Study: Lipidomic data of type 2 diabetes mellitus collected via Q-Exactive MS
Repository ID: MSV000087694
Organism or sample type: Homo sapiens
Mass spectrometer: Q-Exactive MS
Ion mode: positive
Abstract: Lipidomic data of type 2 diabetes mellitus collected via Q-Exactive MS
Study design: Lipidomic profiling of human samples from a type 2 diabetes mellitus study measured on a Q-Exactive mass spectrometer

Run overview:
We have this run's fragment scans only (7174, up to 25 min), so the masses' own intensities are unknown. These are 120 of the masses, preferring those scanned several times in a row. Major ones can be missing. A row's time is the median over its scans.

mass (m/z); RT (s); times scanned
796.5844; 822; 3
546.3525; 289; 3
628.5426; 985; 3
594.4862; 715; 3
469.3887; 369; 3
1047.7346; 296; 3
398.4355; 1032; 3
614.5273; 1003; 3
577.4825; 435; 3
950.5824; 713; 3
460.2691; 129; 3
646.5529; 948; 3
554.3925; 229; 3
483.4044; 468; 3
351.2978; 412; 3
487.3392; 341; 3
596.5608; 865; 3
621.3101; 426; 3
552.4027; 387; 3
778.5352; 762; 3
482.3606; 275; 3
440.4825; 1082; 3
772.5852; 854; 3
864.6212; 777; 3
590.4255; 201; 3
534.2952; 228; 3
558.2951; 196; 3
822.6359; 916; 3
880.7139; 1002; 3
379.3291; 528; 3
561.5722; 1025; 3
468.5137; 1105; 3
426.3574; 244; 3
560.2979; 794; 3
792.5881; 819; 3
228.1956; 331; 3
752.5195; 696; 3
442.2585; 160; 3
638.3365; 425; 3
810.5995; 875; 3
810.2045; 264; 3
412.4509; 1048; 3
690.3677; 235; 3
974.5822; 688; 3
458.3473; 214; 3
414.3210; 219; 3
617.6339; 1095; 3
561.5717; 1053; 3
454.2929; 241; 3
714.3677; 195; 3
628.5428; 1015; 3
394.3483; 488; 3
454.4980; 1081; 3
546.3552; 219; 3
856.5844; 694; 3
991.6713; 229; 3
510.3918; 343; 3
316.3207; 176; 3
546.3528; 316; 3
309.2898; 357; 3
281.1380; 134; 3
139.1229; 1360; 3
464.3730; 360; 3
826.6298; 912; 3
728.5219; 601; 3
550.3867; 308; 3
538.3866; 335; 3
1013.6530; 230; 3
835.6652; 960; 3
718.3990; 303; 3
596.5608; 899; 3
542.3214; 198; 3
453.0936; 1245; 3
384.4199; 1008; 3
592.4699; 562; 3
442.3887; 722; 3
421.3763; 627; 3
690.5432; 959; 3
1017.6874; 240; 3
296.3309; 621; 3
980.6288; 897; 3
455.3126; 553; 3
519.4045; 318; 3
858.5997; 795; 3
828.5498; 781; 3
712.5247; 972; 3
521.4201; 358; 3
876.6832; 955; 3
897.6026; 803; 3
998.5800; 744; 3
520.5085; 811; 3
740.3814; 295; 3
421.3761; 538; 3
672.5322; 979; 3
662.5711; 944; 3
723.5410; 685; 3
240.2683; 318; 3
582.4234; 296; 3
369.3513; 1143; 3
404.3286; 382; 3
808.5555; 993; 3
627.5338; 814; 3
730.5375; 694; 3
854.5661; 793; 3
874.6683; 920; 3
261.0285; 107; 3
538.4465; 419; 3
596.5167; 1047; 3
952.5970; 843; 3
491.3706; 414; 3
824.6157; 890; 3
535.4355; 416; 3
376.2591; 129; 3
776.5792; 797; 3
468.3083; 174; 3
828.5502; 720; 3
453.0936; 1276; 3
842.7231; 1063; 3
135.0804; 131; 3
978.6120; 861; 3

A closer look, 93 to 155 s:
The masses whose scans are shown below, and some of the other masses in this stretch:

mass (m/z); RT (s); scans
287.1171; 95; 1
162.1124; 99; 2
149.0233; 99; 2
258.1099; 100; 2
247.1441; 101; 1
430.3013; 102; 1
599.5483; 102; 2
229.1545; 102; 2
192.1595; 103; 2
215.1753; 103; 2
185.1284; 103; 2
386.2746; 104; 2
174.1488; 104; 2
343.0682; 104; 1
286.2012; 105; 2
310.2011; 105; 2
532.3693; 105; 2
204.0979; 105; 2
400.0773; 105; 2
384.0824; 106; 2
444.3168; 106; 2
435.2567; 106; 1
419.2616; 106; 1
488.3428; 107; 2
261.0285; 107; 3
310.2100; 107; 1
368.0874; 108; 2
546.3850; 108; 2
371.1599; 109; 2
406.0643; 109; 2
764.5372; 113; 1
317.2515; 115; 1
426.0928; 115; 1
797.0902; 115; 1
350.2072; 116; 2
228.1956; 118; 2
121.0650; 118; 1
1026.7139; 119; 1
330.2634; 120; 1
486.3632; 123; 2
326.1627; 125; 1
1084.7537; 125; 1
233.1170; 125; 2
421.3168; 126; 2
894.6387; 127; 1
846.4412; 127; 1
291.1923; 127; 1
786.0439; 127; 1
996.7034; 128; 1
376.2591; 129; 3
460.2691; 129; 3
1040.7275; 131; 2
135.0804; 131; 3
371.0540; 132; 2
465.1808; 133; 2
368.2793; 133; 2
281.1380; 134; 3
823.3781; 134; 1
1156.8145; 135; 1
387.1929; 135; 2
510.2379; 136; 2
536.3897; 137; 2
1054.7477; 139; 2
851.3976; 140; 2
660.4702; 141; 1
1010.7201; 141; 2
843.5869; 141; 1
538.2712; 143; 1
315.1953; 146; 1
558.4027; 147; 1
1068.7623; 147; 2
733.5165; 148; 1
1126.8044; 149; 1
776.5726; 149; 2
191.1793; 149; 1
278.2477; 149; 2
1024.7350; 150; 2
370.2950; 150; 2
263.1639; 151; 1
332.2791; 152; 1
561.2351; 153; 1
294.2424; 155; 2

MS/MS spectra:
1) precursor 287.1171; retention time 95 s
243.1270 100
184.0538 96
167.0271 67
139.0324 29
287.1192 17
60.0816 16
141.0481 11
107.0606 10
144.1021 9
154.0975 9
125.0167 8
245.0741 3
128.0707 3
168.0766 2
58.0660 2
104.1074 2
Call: C11H19N4O3S+; most likely C11H19N4O3S as [M]+. No structure assigned. (p = 0.91).
Peak formulas, by exact mass: 60.0816 = C3H10N+; 107.0606 = C6H7N2+ loss of C5H12N2O3S; 125.0167 = C5H5N2S+ loss of C6H14N2O3; 139.0324 = C6H7N2S+ loss of C5H12N2O3; 141.0481 = C6H9N2S+ loss of C5H10N2O3; 144.1021 = C7H14NO2+ loss of C4H5N3OS; 154.0975 = C7H12N3O+ loss of C4H7NO2S; 167.0271 = C7H7N2OS+ loss of C4H12N2O2; 184.0538 = C7H10N3OS+ loss of C4H9NO2; 287.1192 = C11H19N4O3S+ precursor
Chance of each structure for C11H19N4O3S [M]+: 0.17 C[N+](C)(C)C(Cc1cnc(SCC(N)=O)[nH]1)C(=O)O (in silico); 0.83 not listed

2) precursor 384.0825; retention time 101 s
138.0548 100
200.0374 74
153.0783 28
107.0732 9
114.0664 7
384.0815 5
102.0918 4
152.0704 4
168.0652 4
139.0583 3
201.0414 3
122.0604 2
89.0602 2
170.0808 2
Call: [M+H]+, C16H15F2N3O4S, COc1ccnc(CS(=O)c2nc3ccc(OC(F)F)cc3[nH]2)c1OC, Pantoprazole [level 2].
Peak formulas, by exact mass: 122.0604 = C7H8NO+; 138.0548 = C7H8NO2+ (*c1nccc(OC)c1OC); 152.0704 = C8H10NO2+ (*Cc1nccc(OC)c1OC); 153.0783 = C8H11NO2+•; 384.0815 = C16H16F2N3O4S+ precursor

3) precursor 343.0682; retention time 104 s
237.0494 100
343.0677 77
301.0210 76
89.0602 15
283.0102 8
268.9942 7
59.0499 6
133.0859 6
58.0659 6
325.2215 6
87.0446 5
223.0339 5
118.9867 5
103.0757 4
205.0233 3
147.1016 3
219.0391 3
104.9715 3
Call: Small ions: 133.0859 C6H13O3+, 89.0602 C4H9O2+, 87.0446 C4H7O2+. Often a marker: 89.0602 (polyethylene glycol unit); isomers are possible.

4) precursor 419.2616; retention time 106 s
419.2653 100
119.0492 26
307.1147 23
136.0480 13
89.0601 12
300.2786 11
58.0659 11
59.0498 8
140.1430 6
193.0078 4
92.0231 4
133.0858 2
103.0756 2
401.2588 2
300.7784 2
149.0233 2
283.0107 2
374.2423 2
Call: Small ions: 149.0233 C8H5O3+, 103.0756 C5H11O2+, 89.0601 C4H9O2+, 59.0498 C3H7O+. Often a marker: 89.0601 (polyethylene glycol unit); isomers are possible.

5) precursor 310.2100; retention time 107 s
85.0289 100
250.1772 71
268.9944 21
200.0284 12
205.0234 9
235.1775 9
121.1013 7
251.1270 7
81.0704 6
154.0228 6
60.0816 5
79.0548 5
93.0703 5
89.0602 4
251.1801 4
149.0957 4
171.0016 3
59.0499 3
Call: Small ions: 85.0289 C4H5O2+, 81.0704 C6H9+. Often a marker: 85.0289 (the acylcarnitine marker); isomers are possible.

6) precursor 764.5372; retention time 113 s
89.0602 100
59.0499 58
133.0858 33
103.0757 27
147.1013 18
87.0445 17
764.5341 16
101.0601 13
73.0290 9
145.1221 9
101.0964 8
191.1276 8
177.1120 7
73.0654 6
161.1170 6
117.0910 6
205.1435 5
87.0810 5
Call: Small ions: 133.0858 C6H13O3+, 117.0910 C6H13O2+, 103.0757 C5H11O2+, 101.0964 C6H13O+, 101.0601 C5H9O2+, 89.0602 C4H9O2+, 87.0810 C5H11O+, 87.0445 C4H7O2+, 73.0654 C4H9O+, 73.0290 C3H5O2+. Often a marker: 133.0858 (polyethylene glycol unit), 89.0602 (polyethylene glycol unit); isomers are possible.

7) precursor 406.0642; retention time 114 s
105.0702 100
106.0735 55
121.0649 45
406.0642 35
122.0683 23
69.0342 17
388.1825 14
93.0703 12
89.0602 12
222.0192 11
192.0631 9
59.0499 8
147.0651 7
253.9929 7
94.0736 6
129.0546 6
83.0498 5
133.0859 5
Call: This mass peaks at the same time as that of scan 2, and the two masses fit one molecule, C16H15F2N3O4S, as [M+H]+ there and [M+Na]+ here. Tentatively Pantoprazole, COc1ccnc(CS(=O)c2nc3cc(OC(F)F)ccc3[nH]2)c1OC (C16H15F2N3O4S, [M+Na]+). A better scan would help confirm this. (p = 0.55).
Peak formulas, by exact mass: 59.0499 = C3H7O+; 69.0342 = C4H5O+; 83.0498 = C5H7O+; 105.0702 = C8H9+; 121.0649 = C8H9O+; 122.0683 = C4H9N3Na+; 129.0546 = C6H9O3+; 253.9929 = C10H5FNO4S+ loss of C6H10FN2Na; 406.0642 = C16H15F2N3NaO4S+ precursor
Chance of each structure for C16H15F2N3O4S [M+Na]+: 0.55 Pantoprazole, COc1ccnc(CS(=O)c2nc3cc(OC(F)F)ccc3[nH]2)c1OC; 0.08 COc1ccnc(CS(=O)c2nc3ccc(C(O)(F)F)cc3[nH]2)c1OC; 0.03 COc1ccnc(CS(=O)c2nc3c(F)c(OC)ccc3n2F)c1OC; 0.03 COc1cnc(CS(=O)c2nc3ccc(OC(F)F)cc3[nH]2)cc1OC; 0.31 not listed

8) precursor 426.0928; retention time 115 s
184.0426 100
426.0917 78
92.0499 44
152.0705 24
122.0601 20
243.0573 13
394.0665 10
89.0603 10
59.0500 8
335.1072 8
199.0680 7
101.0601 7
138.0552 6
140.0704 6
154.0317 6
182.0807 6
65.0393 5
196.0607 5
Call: Ion formula probably C18H18F2N3O5S+. (p = 0.80).
Peak formulas, by exact mass: 59.0500 = C3H7O+; 101.0601 = C5H9O2+; 122.0601 = C7H8NO+; 138.0552 = C7H8NO2+; 140.0704 = C7H10NO2+; 152.0705 = C8H10NO2+; 243.0573 = C13H8FN2O2+ loss of C5H10FNO3S; 426.0917 = C18H18F2N3O5S+ precursor

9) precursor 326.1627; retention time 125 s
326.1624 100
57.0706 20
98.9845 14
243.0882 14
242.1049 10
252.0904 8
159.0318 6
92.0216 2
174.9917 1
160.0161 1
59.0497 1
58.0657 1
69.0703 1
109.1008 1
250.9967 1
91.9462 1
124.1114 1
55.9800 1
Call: Ion formula probably C17H20N5O2+. (p = 0.72).
Peak formulas, by exact mass: 57.0706 = C4H9+; 58.0657 = C3H8N+; 59.0497 = C3H7O+; 69.0703 = C5H9+; 109.1008 = C8H13+; 159.0318 = C9H5NO2+•; 242.1049 = C12H12N5O+ loss of C5H8O; 243.0882 = C12H11N4O2+ loss of C5H9N; 252.0904 = C15H12N2O2+•; 326.1624 = C17H20N5O2+ precursor

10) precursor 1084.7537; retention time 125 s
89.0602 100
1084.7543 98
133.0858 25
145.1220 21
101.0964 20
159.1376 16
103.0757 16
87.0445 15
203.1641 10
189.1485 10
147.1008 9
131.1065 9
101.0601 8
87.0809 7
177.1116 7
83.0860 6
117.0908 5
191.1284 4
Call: Small ions: 133.0858 C6H13O3+, 103.0757 C5H11O2+, 101.0964 C6H13O+, 101.0601 C5H9O2+, 89.0602 C4H9O2+, 87.0809 C5H11O+, 87.0445 C4H7O2+, 83.0860 C6H11+. Often a marker: 133.0858 (polyethylene glycol unit), 89.0602 (polyethylene glycol unit); isomers are possible.

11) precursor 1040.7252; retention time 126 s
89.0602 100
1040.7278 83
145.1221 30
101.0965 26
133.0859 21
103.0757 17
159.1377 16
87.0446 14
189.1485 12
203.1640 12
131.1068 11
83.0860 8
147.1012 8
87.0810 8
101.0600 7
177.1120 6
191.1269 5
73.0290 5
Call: Small ions: 133.0859 C6H13O3+, 131.1068 C7H15O2+, 103.0757 C5H11O2+, 101.0965 C6H13O+, 101.0600 C5H9O2+, 89.0602 C4H9O2+, 87.0810 C5H11O+, 87.0446 C4H7O2+, 83.0860 C6H11+, 73.0290 C3H5O2+. Often a marker: 133.0859 (polyethylene glycol unit), 89.0602 (polyethylene glycol unit); isomers are possible.

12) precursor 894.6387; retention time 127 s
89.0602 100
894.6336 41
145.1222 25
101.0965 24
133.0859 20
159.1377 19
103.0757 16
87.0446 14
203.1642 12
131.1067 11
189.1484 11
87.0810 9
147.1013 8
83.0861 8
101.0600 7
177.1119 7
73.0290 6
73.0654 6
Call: Ion formula probably C43H92NO17+. (p = 0.57).
Peak formulas, by exact mass: 73.0290 = C3H5O2+; 73.0654 = C4H9O+; 83.0861 = C6H11+; 87.0446 = C4H7O2+; 87.0810 = C5H11O+; 89.0602 = C4H9O2+; 101.0600 = C5H9O2+; 101.0965 = C6H13O+; 103.0757 = C5H11O2+; 131.1067 = C7H15O2+; 133.0859 = C6H13O3+; 145.1222 = C8H17O2+; 147.1013 = C7H15O3+; 159.1377 = C9H19O2+; 177.1119 = C8H17O4+; 189.1484 = C10H21O3+; 203.1642 = C11H23O3+; 894.6336 = C43H92NO17+ precursor

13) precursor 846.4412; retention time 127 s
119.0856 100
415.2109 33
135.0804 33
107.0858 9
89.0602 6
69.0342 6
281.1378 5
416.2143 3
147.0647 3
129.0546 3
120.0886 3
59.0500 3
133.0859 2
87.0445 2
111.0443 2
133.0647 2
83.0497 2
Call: Ion formula probably C48H64NO12+. Another ion of the same compound would help confirm this. (p = 0.72).
Peak formulas, by exact mass: 69.0342 = C4H5O+; 107.0858 = C8H11+; 119.0856 = C9H11+; 135.0804 = C9H11O+

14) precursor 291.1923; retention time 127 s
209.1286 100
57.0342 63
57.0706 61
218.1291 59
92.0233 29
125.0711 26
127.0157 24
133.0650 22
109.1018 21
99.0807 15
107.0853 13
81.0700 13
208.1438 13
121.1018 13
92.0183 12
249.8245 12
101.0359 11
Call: Small ions: 121.1018 C9H13+, 109.1018 C8H13+, 99.0807 C6H11O+, 81.0700 C6H9+.

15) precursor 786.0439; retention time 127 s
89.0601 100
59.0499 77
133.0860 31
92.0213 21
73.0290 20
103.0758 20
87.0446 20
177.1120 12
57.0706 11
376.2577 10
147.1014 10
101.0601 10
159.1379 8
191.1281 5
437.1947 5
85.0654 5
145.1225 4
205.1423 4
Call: Small ions: 159.1379 C9H19O2+, 133.0860 C6H13O3+, 103.0758 C5H11O2+, 101.0601 C5H9O2+, 89.0601 C4H9O2+, 87.0446 C4H7O2+, 73.0290 C3H5O2+. Often a marker: 133.0860 (polyethylene glycol unit), 89.0601 (polyethylene glycol unit); isomers are possible.

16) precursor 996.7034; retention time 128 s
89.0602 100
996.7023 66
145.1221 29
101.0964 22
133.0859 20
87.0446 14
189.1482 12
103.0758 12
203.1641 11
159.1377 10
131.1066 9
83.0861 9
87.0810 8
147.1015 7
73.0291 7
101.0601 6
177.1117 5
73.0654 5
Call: Small ions: 133.0859 C6H13O3+, 131.1066 C7H15O2+, 103.0758 C5H11O2+, 101.0964 C6H13O+, 101.0601 C5H9O2+, 89.0602 C4H9O2+, 87.0810 C5H11O+, 87.0446 C4H7O2+, 83.0861 C6H11+, 73.0654 C4H9O+, 73.0291 C3H5O2+. Often a marker: 133.0859 (polyethylene glycol unit), 89.0602 (polyethylene glycol unit); isomers are possible.

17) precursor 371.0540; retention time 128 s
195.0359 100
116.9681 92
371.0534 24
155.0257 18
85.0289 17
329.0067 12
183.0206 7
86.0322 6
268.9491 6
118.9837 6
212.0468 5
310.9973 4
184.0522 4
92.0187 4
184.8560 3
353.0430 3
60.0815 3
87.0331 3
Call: Reads as metal adduct ion. (p = 0.78)

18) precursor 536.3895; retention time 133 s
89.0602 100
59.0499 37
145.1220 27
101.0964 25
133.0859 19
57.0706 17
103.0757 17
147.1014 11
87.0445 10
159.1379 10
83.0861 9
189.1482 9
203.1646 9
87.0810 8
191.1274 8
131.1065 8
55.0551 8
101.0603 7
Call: Small ions: 159.1379 C9H19O2+, 133.0859 C6H13O3+, 103.0757 C5H11O2+, 101.0964 C6H13O+, 101.0603 C5H9O2+, 89.0602 C4H9O2+, 87.0810 C5H11O+, 87.0445 C4H7O2+, 83.0861 C6H11+. Often a marker: 133.0859 (polyethylene glycol unit), 89.0602 (polyethylene glycol unit); isomers are possible.

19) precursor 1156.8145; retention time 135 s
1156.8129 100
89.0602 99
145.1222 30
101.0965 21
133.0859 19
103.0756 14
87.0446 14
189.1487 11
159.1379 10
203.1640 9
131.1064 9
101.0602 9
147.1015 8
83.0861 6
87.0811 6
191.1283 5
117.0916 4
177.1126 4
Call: Small ions: 147.1015 C7H15O3+, 133.0859 C6H13O3+, 103.0756 C5H11O2+, 101.0965 C6H13O+, 101.0602 C5H9O2+, 89.0602 C4H9O2+, 87.0811 C5H11O+, 87.0446 C4H7O2+, 83.0861 C6H11+. Often a marker: 133.0859 (polyethylene glycol unit), 89.0602 (polyethylene glycol unit); isomers are possible.

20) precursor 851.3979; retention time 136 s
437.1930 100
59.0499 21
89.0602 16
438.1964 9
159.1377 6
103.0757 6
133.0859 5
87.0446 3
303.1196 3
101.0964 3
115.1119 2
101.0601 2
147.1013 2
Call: Small ions: 133.0859 C6H13O3+, 103.0757 C5H11O2+, 89.0602 C4H9O2+. Often a marker: 89.0602 (polyethylene glycol unit); isomers are possible.

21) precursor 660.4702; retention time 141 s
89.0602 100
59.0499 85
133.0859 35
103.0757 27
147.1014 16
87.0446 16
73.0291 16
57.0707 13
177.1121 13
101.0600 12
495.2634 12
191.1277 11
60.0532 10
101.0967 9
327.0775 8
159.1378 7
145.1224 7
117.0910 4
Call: Small ions: 145.1224 C8H17O2+, 133.0859 C6H13O3+, 103.0757 C5H11O2+, 101.0967 C6H13O+, 101.0600 C5H9O2+, 89.0602 C4H9O2+, 87.0446 C4H7O2+, 73.0291 C3H5O2+. Often a marker: 133.0859 (polyethylene glycol unit), 89.0602 (polyethylene glycol unit); isomers are possible.

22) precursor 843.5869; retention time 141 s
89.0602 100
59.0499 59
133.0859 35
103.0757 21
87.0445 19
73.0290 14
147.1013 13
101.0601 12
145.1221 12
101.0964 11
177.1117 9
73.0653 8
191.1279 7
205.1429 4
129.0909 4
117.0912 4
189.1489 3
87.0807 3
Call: Small ions: 133.0859 C6H13O3+, 103.0757 C5H11O2+, 101.0964 C6H13O+, 101.0601 C5H9O2+, 89.0602 C4H9O2+, 87.0445 C4H7O2+, 73.0653 C4H9O+, 73.0290 C3H5O2+. Often a marker: 133.0859 (polyethylene glycol unit), 89.0602 (polyethylene glycol unit); isomers are possible.

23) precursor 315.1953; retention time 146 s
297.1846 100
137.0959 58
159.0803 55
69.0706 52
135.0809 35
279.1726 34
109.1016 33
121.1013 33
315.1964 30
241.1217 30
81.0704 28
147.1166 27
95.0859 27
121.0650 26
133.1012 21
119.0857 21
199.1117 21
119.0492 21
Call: Tentatively 4-Oxoretinoic acid, CC(C=CC1=C(C)C(=O)CCC1(C)C)=CC=CC(C)=CC(=O)O (C20H26O3, [M+H]+). (p = 0.53).
Peak formulas, by exact mass: 69.0706 = C5H9+; 81.0704 = C6H9+; 95.0859 = C7H11+; 109.1016 = C8H13+; 119.0492 = C8H7O+ loss of C12H20O2; 119.0857 = C9H11+ loss of C11H16O3; 121.0650 = C8H9O+ loss of C12H18O2; 121.1013 = C9H13+ loss of C11H14O3; 133.1012 = C10H13+ loss of C10H14O3; 135.0809 = C9H11O+ loss of C11H16O2; 137.0959 = C9H13O+ loss of C11H14O2; 147.1166 = C11H15+ loss of C9H12O3; 159.0803 = C11H11O+ loss of C9H16O2; 199.1117 = C14H15O+ loss of C6H12O2; 315.1964 = C20H27O3+ precursor
Chance of each structure for C20H26O3 [M+H]+: 0.53 4-Oxoretinoic acid, CC(C=CC1=C(C)C(=O)CCC1(C)C)=CC=CC(C)=CC(=O)O; 0.06 DACP analog of retinoic acid, CC(=O)C1=C(C=CC(C)=CC=CC(C)=CC(=O)O)C(C)(C)CC1; 0.41 not listed

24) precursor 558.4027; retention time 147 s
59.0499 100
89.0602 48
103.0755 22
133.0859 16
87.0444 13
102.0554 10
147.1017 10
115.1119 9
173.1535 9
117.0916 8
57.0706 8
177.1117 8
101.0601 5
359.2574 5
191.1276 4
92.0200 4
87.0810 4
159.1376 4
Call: Small ions: 147.1017 C7H15O3+, 133.0859 C6H13O3+, 117.0916 C6H13O2+, 115.1119 C7H15O+, 103.0755 C5H11O2+, 102.0554 C4H8NO2+, 89.0602 C4H9O2+, 87.0444 C4H7O2+, 57.0706 C4H9+. Often a marker: 133.0859 (polyethylene glycol unit), 89.0602 (polyethylene glycol unit); isomers are possible.

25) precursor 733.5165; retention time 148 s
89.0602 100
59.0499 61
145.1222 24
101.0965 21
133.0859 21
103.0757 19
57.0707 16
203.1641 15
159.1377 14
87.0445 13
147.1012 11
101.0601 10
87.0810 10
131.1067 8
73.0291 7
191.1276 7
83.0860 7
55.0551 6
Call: Small ions: 145.1222 C8H17O2+, 133.0859 C6H13O3+, 131.1067 C7H15O2+, 103.0757 C5H11O2+, 101.0965 C6H13O+, 101.0601 C5H9O2+, 89.0602 C4H9O2+, 87.0810 C5H11O+, 87.0445 C4H7O2+, 83.0860 C6H11+, 73.0291 C3H5O2+. Often a marker: 133.0859 (polyethylene glycol unit), 89.0602 (polyethylene glycol unit); isomers are possible.

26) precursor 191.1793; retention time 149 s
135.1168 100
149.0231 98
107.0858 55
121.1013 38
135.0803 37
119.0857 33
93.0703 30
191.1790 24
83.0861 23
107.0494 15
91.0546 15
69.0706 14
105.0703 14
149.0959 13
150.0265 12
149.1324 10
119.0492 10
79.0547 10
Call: The ion is C14H23+. (p = 1.00).
Peak formulas, by exact mass: 69.0706 = C5H9+ loss of C9H14; 79.0547 = C6H7+ loss of C8H16; 83.0861 = C6H11+ loss of C8H12; 91.0546 = C7H7+ loss of C7H16; 93.0703 = C7H9+ loss of C7H14; 105.0703 = C8H9+ loss of C6H14; 107.0858 = C8H11+ loss of C6H12; 119.0857 = C9H11+ loss of C5H12; 121.1013 = C9H13+ loss of C5H10; 135.1168 = C10H15+ loss of C4H8; 149.1324 = C11H17+ loss of C3H6; 191.1790 = C14H23+ precursor

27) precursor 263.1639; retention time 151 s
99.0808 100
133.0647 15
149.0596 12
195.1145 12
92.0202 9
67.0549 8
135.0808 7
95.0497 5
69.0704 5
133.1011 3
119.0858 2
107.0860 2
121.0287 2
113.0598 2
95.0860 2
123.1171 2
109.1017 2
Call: C16H23O3+; most likely C16H22O3 as [M+H]+. No structure assigned. (p = 0.91).
Peak formulas, by exact mass: 67.0549 = C5H7+ loss of C11H16O3; 69.0704 = C5H9+ loss of C11H14O3; 95.0497 = C6H7O+ loss of C10H16O2; 99.0808 = C6H11O+ loss of C10H12O2; 133.0647 = C9H9O+ loss of C7H14O2; 135.0808 = C9H11O+ loss of C7H12O2; 149.0596 = C9H9O2+ loss of C7H14O

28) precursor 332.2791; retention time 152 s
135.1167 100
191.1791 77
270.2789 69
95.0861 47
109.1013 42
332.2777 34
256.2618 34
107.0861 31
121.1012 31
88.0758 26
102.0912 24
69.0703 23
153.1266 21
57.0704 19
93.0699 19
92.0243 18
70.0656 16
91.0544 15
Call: The ion is C18H38NO4+. (p = 0.96).
Peak formulas, by exact mass: 57.0704 = C4H9+; 69.0703 = C5H9+; 91.0544 = C7H7+; 93.0699 = C7H9+; 95.0861 = C7H11+; 107.0861 = C8H11+; 109.1013 = C8H13+; 121.1012 = C9H13+; 135.1167 = C10H15+; 332.2777 = C18H38NO4+ precursor

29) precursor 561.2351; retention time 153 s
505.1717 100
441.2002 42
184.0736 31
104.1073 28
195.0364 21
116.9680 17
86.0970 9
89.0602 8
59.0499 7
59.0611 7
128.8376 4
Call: Small ions: 104.1073 C5H14NO+, 89.0602 C4H9O2+, 86.0970 C5H12N+, 59.0611 C2H7N2+. Often a marker: 104.1073 (choline); isomers are possible.

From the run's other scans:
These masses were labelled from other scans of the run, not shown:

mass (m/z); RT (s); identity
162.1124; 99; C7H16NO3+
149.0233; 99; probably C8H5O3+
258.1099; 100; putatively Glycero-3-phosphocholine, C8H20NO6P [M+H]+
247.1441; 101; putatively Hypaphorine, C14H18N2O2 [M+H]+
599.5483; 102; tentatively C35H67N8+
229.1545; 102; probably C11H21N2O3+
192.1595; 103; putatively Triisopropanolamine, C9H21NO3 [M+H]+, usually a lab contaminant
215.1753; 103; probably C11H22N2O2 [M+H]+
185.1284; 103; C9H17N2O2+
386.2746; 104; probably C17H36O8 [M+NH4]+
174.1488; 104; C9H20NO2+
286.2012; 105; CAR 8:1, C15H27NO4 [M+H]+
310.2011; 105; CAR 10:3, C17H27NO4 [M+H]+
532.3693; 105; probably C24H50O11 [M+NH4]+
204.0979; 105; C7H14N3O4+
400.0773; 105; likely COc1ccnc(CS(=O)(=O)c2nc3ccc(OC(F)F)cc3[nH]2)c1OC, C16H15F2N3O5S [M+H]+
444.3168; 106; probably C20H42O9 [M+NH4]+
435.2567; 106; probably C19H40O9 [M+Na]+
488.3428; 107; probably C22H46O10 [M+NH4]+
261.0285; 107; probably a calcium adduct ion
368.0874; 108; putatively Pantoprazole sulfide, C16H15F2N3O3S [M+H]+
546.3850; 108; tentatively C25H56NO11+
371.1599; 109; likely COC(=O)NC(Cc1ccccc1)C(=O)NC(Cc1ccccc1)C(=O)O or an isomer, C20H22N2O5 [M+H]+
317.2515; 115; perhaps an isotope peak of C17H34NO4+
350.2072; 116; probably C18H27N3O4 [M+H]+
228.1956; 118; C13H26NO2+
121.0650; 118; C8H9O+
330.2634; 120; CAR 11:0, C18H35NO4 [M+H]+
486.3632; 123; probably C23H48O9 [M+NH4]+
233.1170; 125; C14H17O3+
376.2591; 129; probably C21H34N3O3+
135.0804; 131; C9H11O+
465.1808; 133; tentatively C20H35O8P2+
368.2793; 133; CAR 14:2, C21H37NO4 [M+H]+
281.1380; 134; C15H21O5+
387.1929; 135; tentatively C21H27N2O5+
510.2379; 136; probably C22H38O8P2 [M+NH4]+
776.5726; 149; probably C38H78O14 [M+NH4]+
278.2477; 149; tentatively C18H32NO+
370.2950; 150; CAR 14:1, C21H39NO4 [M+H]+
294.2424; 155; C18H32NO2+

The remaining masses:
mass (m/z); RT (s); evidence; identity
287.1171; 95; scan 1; probably C11H19N4O3S [M]+
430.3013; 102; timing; probably [M+NH4]+ of the molecule that gives 435.2567 (C19H40O9)
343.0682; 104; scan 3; unknown
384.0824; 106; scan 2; putatively Pantoprazole, C16H15F2N3O4S [M+H]+
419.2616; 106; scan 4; unknown
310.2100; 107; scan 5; unknown
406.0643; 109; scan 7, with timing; probably [M+Na]+ of the molecule that gives 384.0824 (putatively Pantoprazole)
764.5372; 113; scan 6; unknown
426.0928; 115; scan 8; tentatively C18H18F2N3O5S+
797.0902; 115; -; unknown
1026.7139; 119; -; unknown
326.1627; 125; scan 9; tentatively C17H20N5O2+
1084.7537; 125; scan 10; unknown
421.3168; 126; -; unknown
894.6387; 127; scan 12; tentatively C43H92NO17+
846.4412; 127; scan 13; tentatively C48H64NO12+
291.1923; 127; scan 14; unknown
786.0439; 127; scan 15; unknown
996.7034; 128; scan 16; unknown
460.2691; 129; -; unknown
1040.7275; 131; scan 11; unknown
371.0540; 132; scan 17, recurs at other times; probably a metal adduct ion (perhaps background, or a peak's tail)
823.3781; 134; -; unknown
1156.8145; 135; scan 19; unknown
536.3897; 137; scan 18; unknown
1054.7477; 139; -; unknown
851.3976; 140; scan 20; unknown
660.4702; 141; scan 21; unknown
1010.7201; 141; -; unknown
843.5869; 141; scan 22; unknown
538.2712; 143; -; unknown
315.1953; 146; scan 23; tentatively 4-Oxoretinoic acid, C20H26O3 [M+H]+
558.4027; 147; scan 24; unknown
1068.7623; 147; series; probably a PEG-type polymer or detergent, one of a series with steps of C2H4O
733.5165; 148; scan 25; unknown
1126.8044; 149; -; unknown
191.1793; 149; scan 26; C14H23+
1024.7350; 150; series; probably a PEG-type polymer or detergent, one of a series with steps of C2H4O
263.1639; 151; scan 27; probably C16H22O3 [M+H]+
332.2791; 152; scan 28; C18H38NO4+
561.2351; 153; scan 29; unknown

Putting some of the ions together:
- At 106 s, 2 masses probably come from one molecule, putatively Pantoprazole (C16H15F2N3O4S): 384.0824 [M+H]+ and 406.0643 [M+Na]+.
- At 106 s, 2 masses probably come from one molecule, C19H40O9: 435.2567 [M+Na]+ and 430.3013 [M+NH4]+.